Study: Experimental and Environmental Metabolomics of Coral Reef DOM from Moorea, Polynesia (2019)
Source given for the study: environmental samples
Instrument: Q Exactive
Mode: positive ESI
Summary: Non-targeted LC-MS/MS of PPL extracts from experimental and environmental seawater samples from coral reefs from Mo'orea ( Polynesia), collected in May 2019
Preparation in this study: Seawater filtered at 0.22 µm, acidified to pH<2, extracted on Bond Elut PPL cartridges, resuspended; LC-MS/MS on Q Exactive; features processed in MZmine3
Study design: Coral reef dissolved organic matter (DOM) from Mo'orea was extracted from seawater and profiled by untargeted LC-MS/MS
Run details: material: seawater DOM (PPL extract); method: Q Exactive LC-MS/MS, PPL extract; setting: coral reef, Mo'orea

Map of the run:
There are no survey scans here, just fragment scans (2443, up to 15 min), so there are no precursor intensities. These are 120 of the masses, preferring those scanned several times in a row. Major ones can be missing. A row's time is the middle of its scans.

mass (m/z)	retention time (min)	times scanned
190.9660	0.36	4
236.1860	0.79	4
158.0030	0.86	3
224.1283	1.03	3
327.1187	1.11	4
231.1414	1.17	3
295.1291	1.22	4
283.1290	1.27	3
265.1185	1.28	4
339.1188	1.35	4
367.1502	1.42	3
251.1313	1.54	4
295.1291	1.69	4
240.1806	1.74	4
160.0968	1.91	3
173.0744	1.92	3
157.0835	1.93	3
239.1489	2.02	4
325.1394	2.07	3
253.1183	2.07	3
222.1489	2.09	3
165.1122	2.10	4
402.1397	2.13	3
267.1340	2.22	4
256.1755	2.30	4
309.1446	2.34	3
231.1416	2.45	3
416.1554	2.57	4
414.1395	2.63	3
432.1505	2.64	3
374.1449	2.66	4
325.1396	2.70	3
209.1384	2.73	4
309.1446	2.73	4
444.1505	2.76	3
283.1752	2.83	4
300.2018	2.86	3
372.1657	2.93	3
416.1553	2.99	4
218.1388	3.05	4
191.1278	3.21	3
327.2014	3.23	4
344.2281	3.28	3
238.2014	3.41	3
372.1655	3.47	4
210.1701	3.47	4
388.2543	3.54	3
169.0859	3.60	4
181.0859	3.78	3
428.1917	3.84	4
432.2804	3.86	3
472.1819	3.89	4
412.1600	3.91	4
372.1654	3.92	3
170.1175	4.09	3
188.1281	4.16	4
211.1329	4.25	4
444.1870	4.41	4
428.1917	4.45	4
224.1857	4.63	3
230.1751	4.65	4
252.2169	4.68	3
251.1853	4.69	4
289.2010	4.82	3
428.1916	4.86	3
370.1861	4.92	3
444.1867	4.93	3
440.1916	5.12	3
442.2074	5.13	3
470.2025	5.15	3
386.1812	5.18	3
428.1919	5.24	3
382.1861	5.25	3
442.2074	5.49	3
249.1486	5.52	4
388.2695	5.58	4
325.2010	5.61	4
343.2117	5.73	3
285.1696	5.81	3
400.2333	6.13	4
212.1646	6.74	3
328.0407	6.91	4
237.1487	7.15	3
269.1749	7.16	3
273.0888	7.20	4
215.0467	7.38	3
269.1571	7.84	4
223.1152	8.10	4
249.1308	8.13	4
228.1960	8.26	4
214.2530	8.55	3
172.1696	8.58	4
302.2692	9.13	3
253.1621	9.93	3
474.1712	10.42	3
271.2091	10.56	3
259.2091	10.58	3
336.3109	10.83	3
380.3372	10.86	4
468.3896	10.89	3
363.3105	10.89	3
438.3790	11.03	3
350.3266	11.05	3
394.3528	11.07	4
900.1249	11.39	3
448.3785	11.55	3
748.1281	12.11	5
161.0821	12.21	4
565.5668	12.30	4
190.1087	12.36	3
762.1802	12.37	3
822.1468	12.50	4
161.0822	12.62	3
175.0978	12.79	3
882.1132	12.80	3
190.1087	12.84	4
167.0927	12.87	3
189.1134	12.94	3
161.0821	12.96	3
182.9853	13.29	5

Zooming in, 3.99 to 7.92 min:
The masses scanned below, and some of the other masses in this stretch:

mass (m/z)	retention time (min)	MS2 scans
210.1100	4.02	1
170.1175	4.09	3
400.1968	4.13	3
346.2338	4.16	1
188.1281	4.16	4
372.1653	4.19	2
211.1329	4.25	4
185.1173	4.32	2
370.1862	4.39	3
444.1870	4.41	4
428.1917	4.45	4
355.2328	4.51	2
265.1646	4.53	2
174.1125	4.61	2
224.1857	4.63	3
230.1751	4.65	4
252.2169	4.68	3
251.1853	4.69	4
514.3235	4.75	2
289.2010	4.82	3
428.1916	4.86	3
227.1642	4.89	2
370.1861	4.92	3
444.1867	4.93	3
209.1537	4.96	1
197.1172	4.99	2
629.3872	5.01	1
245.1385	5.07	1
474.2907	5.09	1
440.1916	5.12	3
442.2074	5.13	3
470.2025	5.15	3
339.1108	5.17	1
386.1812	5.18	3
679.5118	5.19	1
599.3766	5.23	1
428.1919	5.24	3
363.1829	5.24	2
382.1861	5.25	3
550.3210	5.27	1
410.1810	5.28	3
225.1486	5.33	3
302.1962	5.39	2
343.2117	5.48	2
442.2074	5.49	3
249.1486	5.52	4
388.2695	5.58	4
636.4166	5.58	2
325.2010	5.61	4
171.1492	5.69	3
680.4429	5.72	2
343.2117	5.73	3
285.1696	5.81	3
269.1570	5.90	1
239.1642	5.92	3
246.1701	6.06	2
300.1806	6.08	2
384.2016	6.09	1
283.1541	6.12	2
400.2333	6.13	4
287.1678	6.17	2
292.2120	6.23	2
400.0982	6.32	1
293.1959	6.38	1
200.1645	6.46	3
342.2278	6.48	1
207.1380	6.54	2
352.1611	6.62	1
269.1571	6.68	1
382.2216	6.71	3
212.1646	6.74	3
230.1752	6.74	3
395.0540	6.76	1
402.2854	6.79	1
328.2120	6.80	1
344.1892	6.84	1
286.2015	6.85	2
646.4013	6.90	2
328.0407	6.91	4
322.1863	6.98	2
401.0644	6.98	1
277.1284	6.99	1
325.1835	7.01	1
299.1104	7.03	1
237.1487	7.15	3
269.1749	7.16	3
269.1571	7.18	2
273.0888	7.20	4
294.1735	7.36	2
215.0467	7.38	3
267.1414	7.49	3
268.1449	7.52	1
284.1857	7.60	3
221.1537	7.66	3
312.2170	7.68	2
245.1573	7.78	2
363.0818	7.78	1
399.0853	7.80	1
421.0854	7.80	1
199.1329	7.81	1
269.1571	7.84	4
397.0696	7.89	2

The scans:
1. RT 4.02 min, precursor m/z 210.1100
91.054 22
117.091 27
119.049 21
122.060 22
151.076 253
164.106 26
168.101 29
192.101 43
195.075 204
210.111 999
Tentative composition C9H17NNaO3+. This ion alone may not settle the call.
Assigned peaks: m/z 210.111 precursor; m/z 168.101 C9H14NO2+; m/z 151.076 C9H11O2+; m/z 122.060 C7H8NO+; m/z 119.049 C8H7O+; m/z 117.091 C6H13O2+ (loss of C3H4NNaO); m/z 91.054 C7H7+

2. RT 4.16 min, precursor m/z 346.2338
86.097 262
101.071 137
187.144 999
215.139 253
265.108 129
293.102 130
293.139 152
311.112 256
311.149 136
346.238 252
[M+H]+ of C16H31N3O5; a weak lead is Thr-Leu-Ile, CCC(C)C(NC(=O)C(CC(C)C)NC(=O)C(N)C(C)O)C(=O)O or something close to it. This scan alone may not settle the call.
Assigned peaks: m/z 215.139 C10H19N2O3+; m/z 187.144 C9H19N2O2+; m/z 101.071 C4H9N2O+; m/z 86.097 C5H12N+

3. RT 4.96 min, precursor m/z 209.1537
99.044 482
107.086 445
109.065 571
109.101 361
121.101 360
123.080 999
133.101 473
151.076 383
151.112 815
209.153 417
The ion is C13H21O2+. This scan alone may not settle the call.
Assigned peaks: m/z 209.153 precursor; m/z 151.112 C10H15O+ (loss of C3H6O); m/z 151.076 C9H11O2+ (loss of C4H10); m/z 133.101 C10H13+ (loss of C3H8O2); m/z 123.080 C8H11O+ (loss of C5H10O); m/z 121.101 C9H13+ (loss of C4H8O2); m/z 109.101 C8H13+; m/z 109.065 C7H9O+; m/z 107.086 C8H11+; m/z 99.044 C5H7O2+

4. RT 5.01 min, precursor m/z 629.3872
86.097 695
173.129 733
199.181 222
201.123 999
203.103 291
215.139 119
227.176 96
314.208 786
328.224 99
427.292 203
C29H53N6O9+; most likely C29H52N6O9 as [M+H]+. No structure assigned. Likely class: Carboxylic acids and derivatives.
Assigned peaks: m/z 328.224 C16H30N3O4+; m/z 314.208 C15H28N3O4+; m/z 227.176 C12H23N2O2+; m/z 215.139 C10H19N2O3+; m/z 203.103 C8H15N2O4+; m/z 201.123 C9H17N2O3+; m/z 199.181 C11H23N2O+; m/z 173.129 C8H17N2O2+; m/z 86.097 C5H12N+

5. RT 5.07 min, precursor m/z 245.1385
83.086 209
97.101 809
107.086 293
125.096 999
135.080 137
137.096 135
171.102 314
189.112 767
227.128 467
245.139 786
The ion is C12H21O5+.
Assigned peaks: m/z 245.139 precursor; m/z 227.128 C12H19O4+ (loss of H2O); m/z 189.112 C9H17O4+ (loss of C3H4O); m/z 171.102 C9H15O3+ (loss of C3H6O2); m/z 137.096 C9H13O+; m/z 135.080 C9H11O+; m/z 125.096 C8H13O+; m/z 107.086 C8H11+; m/z 97.101 C7H13+; m/z 83.086 C6H11+

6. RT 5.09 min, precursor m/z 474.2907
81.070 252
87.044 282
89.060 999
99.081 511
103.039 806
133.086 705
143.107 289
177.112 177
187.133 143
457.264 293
C20H44NO11+; most likely C20H40O11 as [M+NH4]+. No structure assigned.
Assigned peaks: m/z 457.264 C20H41O11+ (loss of NH3); m/z 187.133 C10H19O3+; m/z 177.112 C8H17O4+; m/z 143.107 C8H15O2+; m/z 133.086 C6H13O3+; m/z 103.039 C4H7O3+; m/z 99.081 C6H11O+; m/z 89.060 C4H9O2+; m/z 87.044 C4H7O2+; m/z 81.070 C6H9+

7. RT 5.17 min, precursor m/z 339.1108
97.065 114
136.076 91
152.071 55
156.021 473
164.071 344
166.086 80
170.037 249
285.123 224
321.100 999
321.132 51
C16H20ClN2O4+; most likely C16H19ClN2O4 as [M+H]+. No structure assigned.
Assigned peaks: m/z 321.100 C16H18ClN2O3+ (loss of H2O); m/z 285.123 C16H17N2O3+; m/z 170.037 C8H9ClNO+; m/z 166.086 C9H12NO2+; m/z 164.071 C9H10NO2+; m/z 156.021 C7H7ClNO+; m/z 152.071 C8H10NO2+; m/z 136.076 C8H10NO+; m/z 97.065 C6H9O+

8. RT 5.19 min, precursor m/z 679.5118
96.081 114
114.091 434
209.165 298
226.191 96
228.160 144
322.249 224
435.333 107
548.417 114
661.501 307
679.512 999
The ion is C36H67N6O6+.
Assigned peaks: m/z 679.512 precursor; m/z 661.501 C36H65N6O5+ (loss of H2O); m/z 548.417 C30H54N5O4+; m/z 435.333 C24H43N4O3+; m/z 322.249 C18H32N3O2+; m/z 228.160 C12H22NO3+; m/z 226.191 C12H24N3O+; m/z 209.165 C12H21N2O+; m/z 114.091 C6H12NO+; m/z 96.081 C6H10N+

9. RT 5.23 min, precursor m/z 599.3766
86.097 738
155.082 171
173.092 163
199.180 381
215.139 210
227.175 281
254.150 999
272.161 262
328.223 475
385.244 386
C28H51N6O8+; most likely C28H50N6O8 as [M+H]+. No structure assigned.
Assigned peaks: m/z 385.244 C18H33N4O5+; m/z 328.223 C16H30N3O4+; m/z 272.161 C12H22N3O4+; m/z 254.150 C12H20N3O3+; m/z 227.175 C12H23N2O2+; m/z 215.139 C10H19N2O3+; m/z 199.180 C11H23N2O+; m/z 173.092 C7H13N2O3+; m/z 155.082 C7H11N2O2+; m/z 86.097 C5H12N+

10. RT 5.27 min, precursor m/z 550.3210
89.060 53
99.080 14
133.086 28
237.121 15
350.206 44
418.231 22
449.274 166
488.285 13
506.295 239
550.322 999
C25H45N5NaO7+; most likely C25H45N5O7 as [M+Na]+. No structure assigned.
Assigned peaks: m/z 550.322 precursor; m/z 506.295 C23H41N5NaO6+ (loss of C2H4O); m/z 488.285 C23H39N5NaO5+ (loss of C2H6O2); m/z 449.274 C21H38N4NaO5+; m/z 350.206 C16H29N3NaO4+; m/z 237.121 C10H18N2NaO3+; m/z 99.080 C6H11O+

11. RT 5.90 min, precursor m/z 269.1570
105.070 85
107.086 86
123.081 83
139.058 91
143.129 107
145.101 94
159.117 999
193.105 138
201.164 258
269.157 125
Tentative composition C15H25O2S+.
Assigned peaks: m/z 269.157 precursor; m/z 201.164 C15H21+; m/z 193.105 C12H17S+ (loss of C3H8O2); m/z 159.117 C12H15+; m/z 145.101 C11H13+; m/z 139.058 C8H11S+; m/z 123.081 C8H11O+; m/z 107.086 C8H11+; m/z 105.070 C8H9+

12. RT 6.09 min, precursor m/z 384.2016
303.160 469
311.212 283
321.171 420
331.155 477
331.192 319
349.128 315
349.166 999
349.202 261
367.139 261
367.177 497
C19H30NO7+; most likely C19H26O7 as [M+NH4]+. No structure assigned.
Assigned peaks: m/z 331.155 C19H23O5+ (loss of 2 H2O + NH3); m/z 321.171 C18H25O5+ (loss of CH5NO2); m/z 303.160 C18H23O4+

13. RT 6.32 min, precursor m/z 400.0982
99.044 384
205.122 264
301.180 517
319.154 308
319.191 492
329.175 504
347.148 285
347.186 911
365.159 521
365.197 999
Fragments with one fitting formula: 99.044 C5H7O2+.

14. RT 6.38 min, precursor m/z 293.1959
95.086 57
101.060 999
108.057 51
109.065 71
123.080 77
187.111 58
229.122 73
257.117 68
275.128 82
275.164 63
C14H29O6+; most likely C14H28O6 as [M+H]+. No structure assigned.
Assigned peaks: m/z 123.080 C8H11O+; m/z 109.065 C7H9O+; m/z 101.060 C5H9O2+; m/z 95.086 C7H11+

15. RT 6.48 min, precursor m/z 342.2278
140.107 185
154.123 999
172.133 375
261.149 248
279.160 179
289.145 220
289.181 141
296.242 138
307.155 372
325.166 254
C18H32NO5+; most likely C18H31NO5 as [M+H]+. No structure assigned.
Assigned peaks: m/z 289.181 C18H25O3+ (loss of 2 H2O + NH3); m/z 261.149 C16H21O3+; m/z 172.133 C9H18NO2+; m/z 154.123 C9H16NO+; m/z 140.107 C8H14NO+

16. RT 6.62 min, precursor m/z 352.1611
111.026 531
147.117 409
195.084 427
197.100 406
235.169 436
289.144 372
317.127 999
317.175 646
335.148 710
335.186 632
Fragments with one fitting formula: 147.117 C11H15+.

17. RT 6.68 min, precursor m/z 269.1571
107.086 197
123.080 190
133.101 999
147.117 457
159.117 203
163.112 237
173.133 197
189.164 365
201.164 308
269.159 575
C15H25O2S+; most likely C15H24O2S as [M+H]+. No structure assigned.
Assigned peaks: m/z 269.159 precursor; m/z 201.164 C15H21+; m/z 189.164 C14H21+ (loss of CH4O2S); m/z 173.133 C13H17+; m/z 163.112 C11H15O+; m/z 159.117 C12H15+; m/z 147.117 C11H15+; m/z 133.101 C10H13+; m/z 123.080 C8H11O+; m/z 107.086 C8H11+

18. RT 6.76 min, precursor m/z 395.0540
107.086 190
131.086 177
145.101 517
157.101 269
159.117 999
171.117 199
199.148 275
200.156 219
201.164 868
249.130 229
Fragments with one fitting formula: 171.117 C13H15+, 159.117 C12H15+, 157.101 C12H13+, 145.101 C11H13+, 131.086 C10H11+, 107.086 C8H11+.

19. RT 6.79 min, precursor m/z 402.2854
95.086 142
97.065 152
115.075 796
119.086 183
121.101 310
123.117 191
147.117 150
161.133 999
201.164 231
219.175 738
Tentative formulas, best first: C21H40NO6+, score 0.85. Assuming C21H40NO6+: fragment formulas: 219.175 C15H23O+, 201.164 C15H21+, 161.133 C12H17+, 147.117 C11H15+, 123.117 C9H15+, 121.101 C9H13+, 119.086 C9H11+, 115.075 C6H11O2+, 97.065 C6H9O+, 95.086 C7H11+.

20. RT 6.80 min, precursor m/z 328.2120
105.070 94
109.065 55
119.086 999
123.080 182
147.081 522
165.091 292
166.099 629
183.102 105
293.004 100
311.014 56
Tentative composition C17H30NO5+.
Assigned peaks: m/z 183.102 C10H15O3+; m/z 166.099 C10H14O2+•; m/z 165.091 C10H13O2+; m/z 147.081 C10H11O+; m/z 123.080 C8H11O+; m/z 119.086 C9H11+; m/z 109.065 C7H9O+; m/z 105.070 C8H9+

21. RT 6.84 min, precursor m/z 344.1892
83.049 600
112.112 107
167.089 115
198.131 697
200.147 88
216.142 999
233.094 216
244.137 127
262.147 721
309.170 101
C17H30NO4S+; most likely C17H29NO4S as [M+H]+. No structure assigned. This scan alone may not settle the call.
Assigned peaks: m/z 262.147 C12H24NO3S+ (loss of C5H6O); m/z 244.137 C12H22NO2S+; m/z 216.142 C11H22NOS+; m/z 200.147 C11H22NS+; m/z 198.131 C11H20NS+; m/z 167.089 C10H15S+; m/z 112.112 C7H14N+; m/z 83.049 C5H7O+

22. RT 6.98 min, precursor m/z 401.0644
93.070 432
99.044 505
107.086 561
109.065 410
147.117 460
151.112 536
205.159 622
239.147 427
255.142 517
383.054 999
Mass differences fit H2O to 383.054. Fragments with one fitting formula: 151.112 C10H15O+, 147.117 C11H15+, 109.065 C7H9O+, 107.086 C8H11+, 99.044 C5H7O2+, 93.070 C7H9+. Tentative formulas, best first: C17H22O5PS2+, score 0.46; C15H22BrN4O2S+, score 0.26.

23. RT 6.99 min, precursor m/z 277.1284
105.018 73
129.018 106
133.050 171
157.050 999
[M+H]+, C12H20O7, CCOC(=O)CC(O)(CC(=O)OCC)C(=O)OCC, Triethyl citrate [level 2].
Assigned peaks: m/z 157.050 C7H9O4+; m/z 133.050 C5H9O4+; m/z 129.018 C5H5O4+; m/z 105.018 C3H5O4+

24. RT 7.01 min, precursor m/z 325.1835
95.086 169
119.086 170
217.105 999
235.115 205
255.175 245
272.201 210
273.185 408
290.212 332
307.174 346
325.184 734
Mass differences fit H2O to 307.174. Tentative formulas, best first: C18H29O3S+, score 0.80. Assuming C18H29O3S+: assigned product ions: 307.174 C18H27O2S+, 273.185 C18H25O2+, 255.175 C18H23O+, 235.115 C14H19OS+, 119.086 C9H11+, 95.086 C7H11+.

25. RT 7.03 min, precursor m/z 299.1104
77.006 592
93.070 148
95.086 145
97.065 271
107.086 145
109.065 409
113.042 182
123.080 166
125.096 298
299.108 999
Elutes with scan 23, and the two masses fit one molecule, C12H20O7, as [M+H]+ there and [M+Na]+ here. From this scan alone: Tentative formulas, best first: C18H19O2S+, score 0.76. Assuming C18H19O2S+: assigned product ions: 125.096 C8H13O+, 123.080 C8H11O+, 113.042 C6H9S+, 109.065 C7H9O+, 107.086 C8H11+, 97.065 C6H9O+, 95.086 C7H11+, 93.070 C7H9+, 77.006 C2H5OS+.

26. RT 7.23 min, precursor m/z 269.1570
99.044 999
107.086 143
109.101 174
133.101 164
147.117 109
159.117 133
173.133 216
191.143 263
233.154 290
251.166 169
Fragments with one fitting formula: 147.117 C11H15+, 133.101 C10H13+, 109.101 C8H13+, 107.086 C8H11+, 99.044 C5H7O2+. Tentative formulas, best first: C15H25O2S+, score 0.44.

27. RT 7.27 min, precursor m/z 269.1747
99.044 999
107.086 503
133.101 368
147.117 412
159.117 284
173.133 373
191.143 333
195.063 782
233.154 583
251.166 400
C15H25O4+; most likely C15H24O4 as [M+H]+. No structure assigned.
Assigned peaks: m/z 233.154 C15H21O2+ (loss of 2 H2O); m/z 191.143 C13H19O+ (loss of C2H6O3); m/z 173.133 C13H17+; m/z 159.117 C12H15+; m/z 147.117 C11H15+; m/z 133.101 C10H13+; m/z 107.086 C8H11+; m/z 99.044 C5H7O2+

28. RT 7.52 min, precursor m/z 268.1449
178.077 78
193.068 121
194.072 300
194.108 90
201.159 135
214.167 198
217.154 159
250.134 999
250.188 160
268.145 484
Tentative composition C15H23O2S+. What was isolated is the M+1 isotope of that ion.

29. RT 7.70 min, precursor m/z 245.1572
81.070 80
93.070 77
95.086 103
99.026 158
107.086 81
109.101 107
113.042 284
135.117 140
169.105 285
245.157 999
Tentative formulas, best first: C13H25O2S+, score 0.85. Assuming C13H25O2S+: peaks explained: 169.105 C10H17S+, 135.117 C10H15+, 113.042 C6H9S+, 109.101 C8H13+, 107.086 C8H11+, 99.026 C5H7S+, 95.086 C7H11+, 93.070 C7H9+, 81.070 C6H9+.

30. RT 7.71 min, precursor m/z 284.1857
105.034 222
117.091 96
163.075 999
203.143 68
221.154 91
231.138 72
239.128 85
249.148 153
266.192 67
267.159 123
C15H26NO4+; most likely C15H22O4 as [M+NH4]+. No structure assigned.

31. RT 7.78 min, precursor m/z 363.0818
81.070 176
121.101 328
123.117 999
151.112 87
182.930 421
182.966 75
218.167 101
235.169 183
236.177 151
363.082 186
Tentative formulas, best first: C18H20O4PS+, score 0.51. Top candidate: [M+H]+ of C18H19O4PS. Assuming C18H20O4PS+: peaks explained: 151.112 C10H15O+, 123.117 C9H15+, 121.101 C9H13+, 81.070 C6H9+.

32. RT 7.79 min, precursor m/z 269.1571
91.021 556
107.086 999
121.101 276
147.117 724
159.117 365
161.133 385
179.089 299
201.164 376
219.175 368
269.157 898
C15H25O2S+; most likely C15H24O2S as [M+H]+. No structure assigned.
Assigned peaks: m/z 269.157 precursor; m/z 219.175 C15H23O+ (loss of H2OS); m/z 201.164 C15H21+; m/z 179.089 C11H15S+ (loss of C4H10O2); m/z 161.133 C12H17+; m/z 159.117 C12H15+; m/z 147.117 C11H15+; m/z 121.101 C9H13+; m/z 107.086 C8H11+; m/z 91.021 C3H7OS+

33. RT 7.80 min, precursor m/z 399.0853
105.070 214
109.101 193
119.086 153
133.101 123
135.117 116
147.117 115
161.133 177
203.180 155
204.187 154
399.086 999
Fragments with one fitting formula: 161.133 C12H17+, 147.117 C11H15+, 135.117 C10H15+, 133.101 C10H13+, 119.086 C9H11+, 109.101 C8H13+, 105.070 C8H9+.

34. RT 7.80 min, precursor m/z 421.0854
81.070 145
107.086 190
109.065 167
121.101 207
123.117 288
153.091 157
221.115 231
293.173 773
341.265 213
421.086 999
Fragments with one fitting formula: 153.091 C9H13O2+, 123.117 C9H15+, 121.101 C9H13+, 109.065 C7H9O+, 107.086 C8H11+, 81.070 C6H9+.

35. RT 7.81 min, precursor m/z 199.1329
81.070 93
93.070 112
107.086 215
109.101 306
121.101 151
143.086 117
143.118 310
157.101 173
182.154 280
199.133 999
C11H19O3+; most likely C11H18O3 as [M+H]+. No structure assigned.
Assigned peaks: m/z 199.133 precursor; m/z 121.101 C9H13+ (loss of C2H6O3); m/z 109.101 C8H13+ (loss of C3H6O3); m/z 107.086 C8H11+ (loss of C3H8O3); m/z 93.070 C7H9+; m/z 81.070 C6H9+

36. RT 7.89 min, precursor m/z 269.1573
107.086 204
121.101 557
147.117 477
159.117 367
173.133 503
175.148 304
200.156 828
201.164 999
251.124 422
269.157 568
Tentative composition C15H25O2S+.
Assigned peaks: m/z 269.157 precursor; m/z 201.164 C15H21+; m/z 200.156 C15H20+•; m/z 175.148 C13H19+ (loss of C2H6O2S); m/z 173.133 C13H17+; m/z 159.117 C12H15+; m/z 147.117 C11H15+; m/z 121.101 C9H13+; m/z 107.086 C8H11+

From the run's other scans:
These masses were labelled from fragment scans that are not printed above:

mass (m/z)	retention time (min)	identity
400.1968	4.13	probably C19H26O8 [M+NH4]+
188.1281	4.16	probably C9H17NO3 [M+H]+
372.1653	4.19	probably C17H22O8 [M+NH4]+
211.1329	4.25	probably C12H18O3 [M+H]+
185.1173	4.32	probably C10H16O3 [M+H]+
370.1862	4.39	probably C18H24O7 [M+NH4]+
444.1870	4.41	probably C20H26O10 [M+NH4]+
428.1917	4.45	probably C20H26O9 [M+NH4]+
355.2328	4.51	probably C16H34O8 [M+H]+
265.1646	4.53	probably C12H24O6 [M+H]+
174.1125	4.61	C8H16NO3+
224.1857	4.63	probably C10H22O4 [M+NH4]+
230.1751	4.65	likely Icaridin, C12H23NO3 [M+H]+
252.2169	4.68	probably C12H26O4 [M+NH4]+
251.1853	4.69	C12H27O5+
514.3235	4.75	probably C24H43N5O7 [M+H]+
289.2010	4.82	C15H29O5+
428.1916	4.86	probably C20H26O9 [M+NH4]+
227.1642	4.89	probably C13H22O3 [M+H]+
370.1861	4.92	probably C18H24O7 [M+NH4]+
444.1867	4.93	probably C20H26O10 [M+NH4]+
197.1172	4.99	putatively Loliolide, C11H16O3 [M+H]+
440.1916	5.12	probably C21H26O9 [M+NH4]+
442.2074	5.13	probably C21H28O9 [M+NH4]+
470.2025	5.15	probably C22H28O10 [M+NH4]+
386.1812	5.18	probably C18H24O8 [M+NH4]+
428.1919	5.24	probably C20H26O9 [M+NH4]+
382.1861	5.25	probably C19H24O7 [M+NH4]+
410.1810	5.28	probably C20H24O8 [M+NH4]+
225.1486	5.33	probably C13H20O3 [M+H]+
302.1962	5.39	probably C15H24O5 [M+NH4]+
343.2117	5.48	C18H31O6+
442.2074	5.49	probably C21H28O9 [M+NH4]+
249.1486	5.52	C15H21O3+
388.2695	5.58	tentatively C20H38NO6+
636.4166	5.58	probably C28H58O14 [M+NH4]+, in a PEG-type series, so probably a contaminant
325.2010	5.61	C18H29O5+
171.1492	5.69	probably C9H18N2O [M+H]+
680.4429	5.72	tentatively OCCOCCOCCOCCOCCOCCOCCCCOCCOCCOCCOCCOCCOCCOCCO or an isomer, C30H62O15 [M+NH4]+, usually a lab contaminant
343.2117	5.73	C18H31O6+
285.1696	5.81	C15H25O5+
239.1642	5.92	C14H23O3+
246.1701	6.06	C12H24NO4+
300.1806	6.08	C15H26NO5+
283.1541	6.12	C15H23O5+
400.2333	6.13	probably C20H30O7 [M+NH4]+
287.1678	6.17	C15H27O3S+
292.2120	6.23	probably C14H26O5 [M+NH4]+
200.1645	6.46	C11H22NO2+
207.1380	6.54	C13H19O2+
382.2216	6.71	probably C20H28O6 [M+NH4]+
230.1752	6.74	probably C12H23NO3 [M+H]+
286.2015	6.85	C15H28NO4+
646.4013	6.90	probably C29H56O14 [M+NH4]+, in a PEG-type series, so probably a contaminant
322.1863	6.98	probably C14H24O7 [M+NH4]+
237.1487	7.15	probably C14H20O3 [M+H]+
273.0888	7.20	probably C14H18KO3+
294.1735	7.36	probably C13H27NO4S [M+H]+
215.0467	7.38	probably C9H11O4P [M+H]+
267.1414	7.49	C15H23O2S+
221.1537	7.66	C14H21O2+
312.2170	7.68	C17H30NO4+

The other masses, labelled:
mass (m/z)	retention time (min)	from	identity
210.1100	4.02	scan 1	tentatively C9H17NNaO3+
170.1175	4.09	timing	probably [M+H-H2O]+ of the molecule that gives 188.1281 (C9H17NO3)
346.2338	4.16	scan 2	tentatively Thr-Leu-Ile or an isomer, C16H31N3O5 [M+H]+
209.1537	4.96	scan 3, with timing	probably [M+H-H2O]+ of the molecule that gives 227.1642 (C13H22O3)
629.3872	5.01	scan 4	probably C29H52N6O9 [M+H]+
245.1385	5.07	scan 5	C12H21O5+
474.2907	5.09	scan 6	probably C20H40O11 [M+NH4]+
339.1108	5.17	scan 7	probably C16H19ClN2O4 [M+H]+
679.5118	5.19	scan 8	C36H67N6O6+
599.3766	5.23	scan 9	probably C28H50N6O8 [M+H]+
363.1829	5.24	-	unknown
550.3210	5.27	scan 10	probably C25H45N5O7 [M+Na]+
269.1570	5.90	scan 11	tentatively C15H25O2S+
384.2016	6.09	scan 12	probably C19H26O7 [M+NH4]+
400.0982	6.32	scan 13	unknown
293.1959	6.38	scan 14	probably C14H28O6 [M+H]+
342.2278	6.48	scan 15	probably C18H31NO5 [M+H]+
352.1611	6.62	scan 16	unknown
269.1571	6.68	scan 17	probably C15H24O2S [M+H]+
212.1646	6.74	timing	probably [M+H-H2O]+ of the molecule that gives 230.1752 (C12H23NO3)
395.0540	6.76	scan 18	unknown
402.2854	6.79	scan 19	unknown
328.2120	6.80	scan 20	tentatively C17H30NO5+
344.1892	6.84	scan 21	probably C17H29NO4S [M+H]+
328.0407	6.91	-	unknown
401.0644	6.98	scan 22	unknown
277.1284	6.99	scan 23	putatively Triethyl citrate, C12H20O7 [M+H]+, usually a lab contaminant
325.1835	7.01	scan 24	unknown
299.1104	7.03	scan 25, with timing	probably [M+Na]+ of the molecule that gives 277.1284 (putatively Triethyl citrate), usually a lab contaminant
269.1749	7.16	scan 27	probably C15H24O4 [M+H]+
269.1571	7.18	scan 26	unknown
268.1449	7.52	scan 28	perhaps an isotope peak of C15H23O2S+
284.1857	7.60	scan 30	probably C15H22O4 [M+NH4]+
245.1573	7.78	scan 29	unknown
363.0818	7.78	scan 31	unknown
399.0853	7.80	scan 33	unknown
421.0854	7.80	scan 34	unknown
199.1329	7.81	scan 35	probably C11H18O3 [M+H]+
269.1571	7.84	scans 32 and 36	probably C15H24O2S [M+H]+
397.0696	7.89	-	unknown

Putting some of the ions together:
- At 4.16 min, 2 masses probably come from one molecule, C9H17NO3: 188.1281 [M+H]+ and 170.1175 [M+H-H2O]+.
- At 4.89 min, 2 masses probably come from one molecule, C13H22O3: 227.1642 [M+H]+ and 209.1537 [M+H-H2O]+.
- At 6.74 min, 2 masses probably come from one molecule, C12H23NO3: 230.1752 [M+H]+ and 212.1646 [M+H-H2O]+.
- At 6.99 min, 2 masses probably come from one molecule, putatively Triethyl citrate (C12H20O7), usually a lab contaminant: 277.1284 [M+H]+ and 299.1104 [M+Na]+.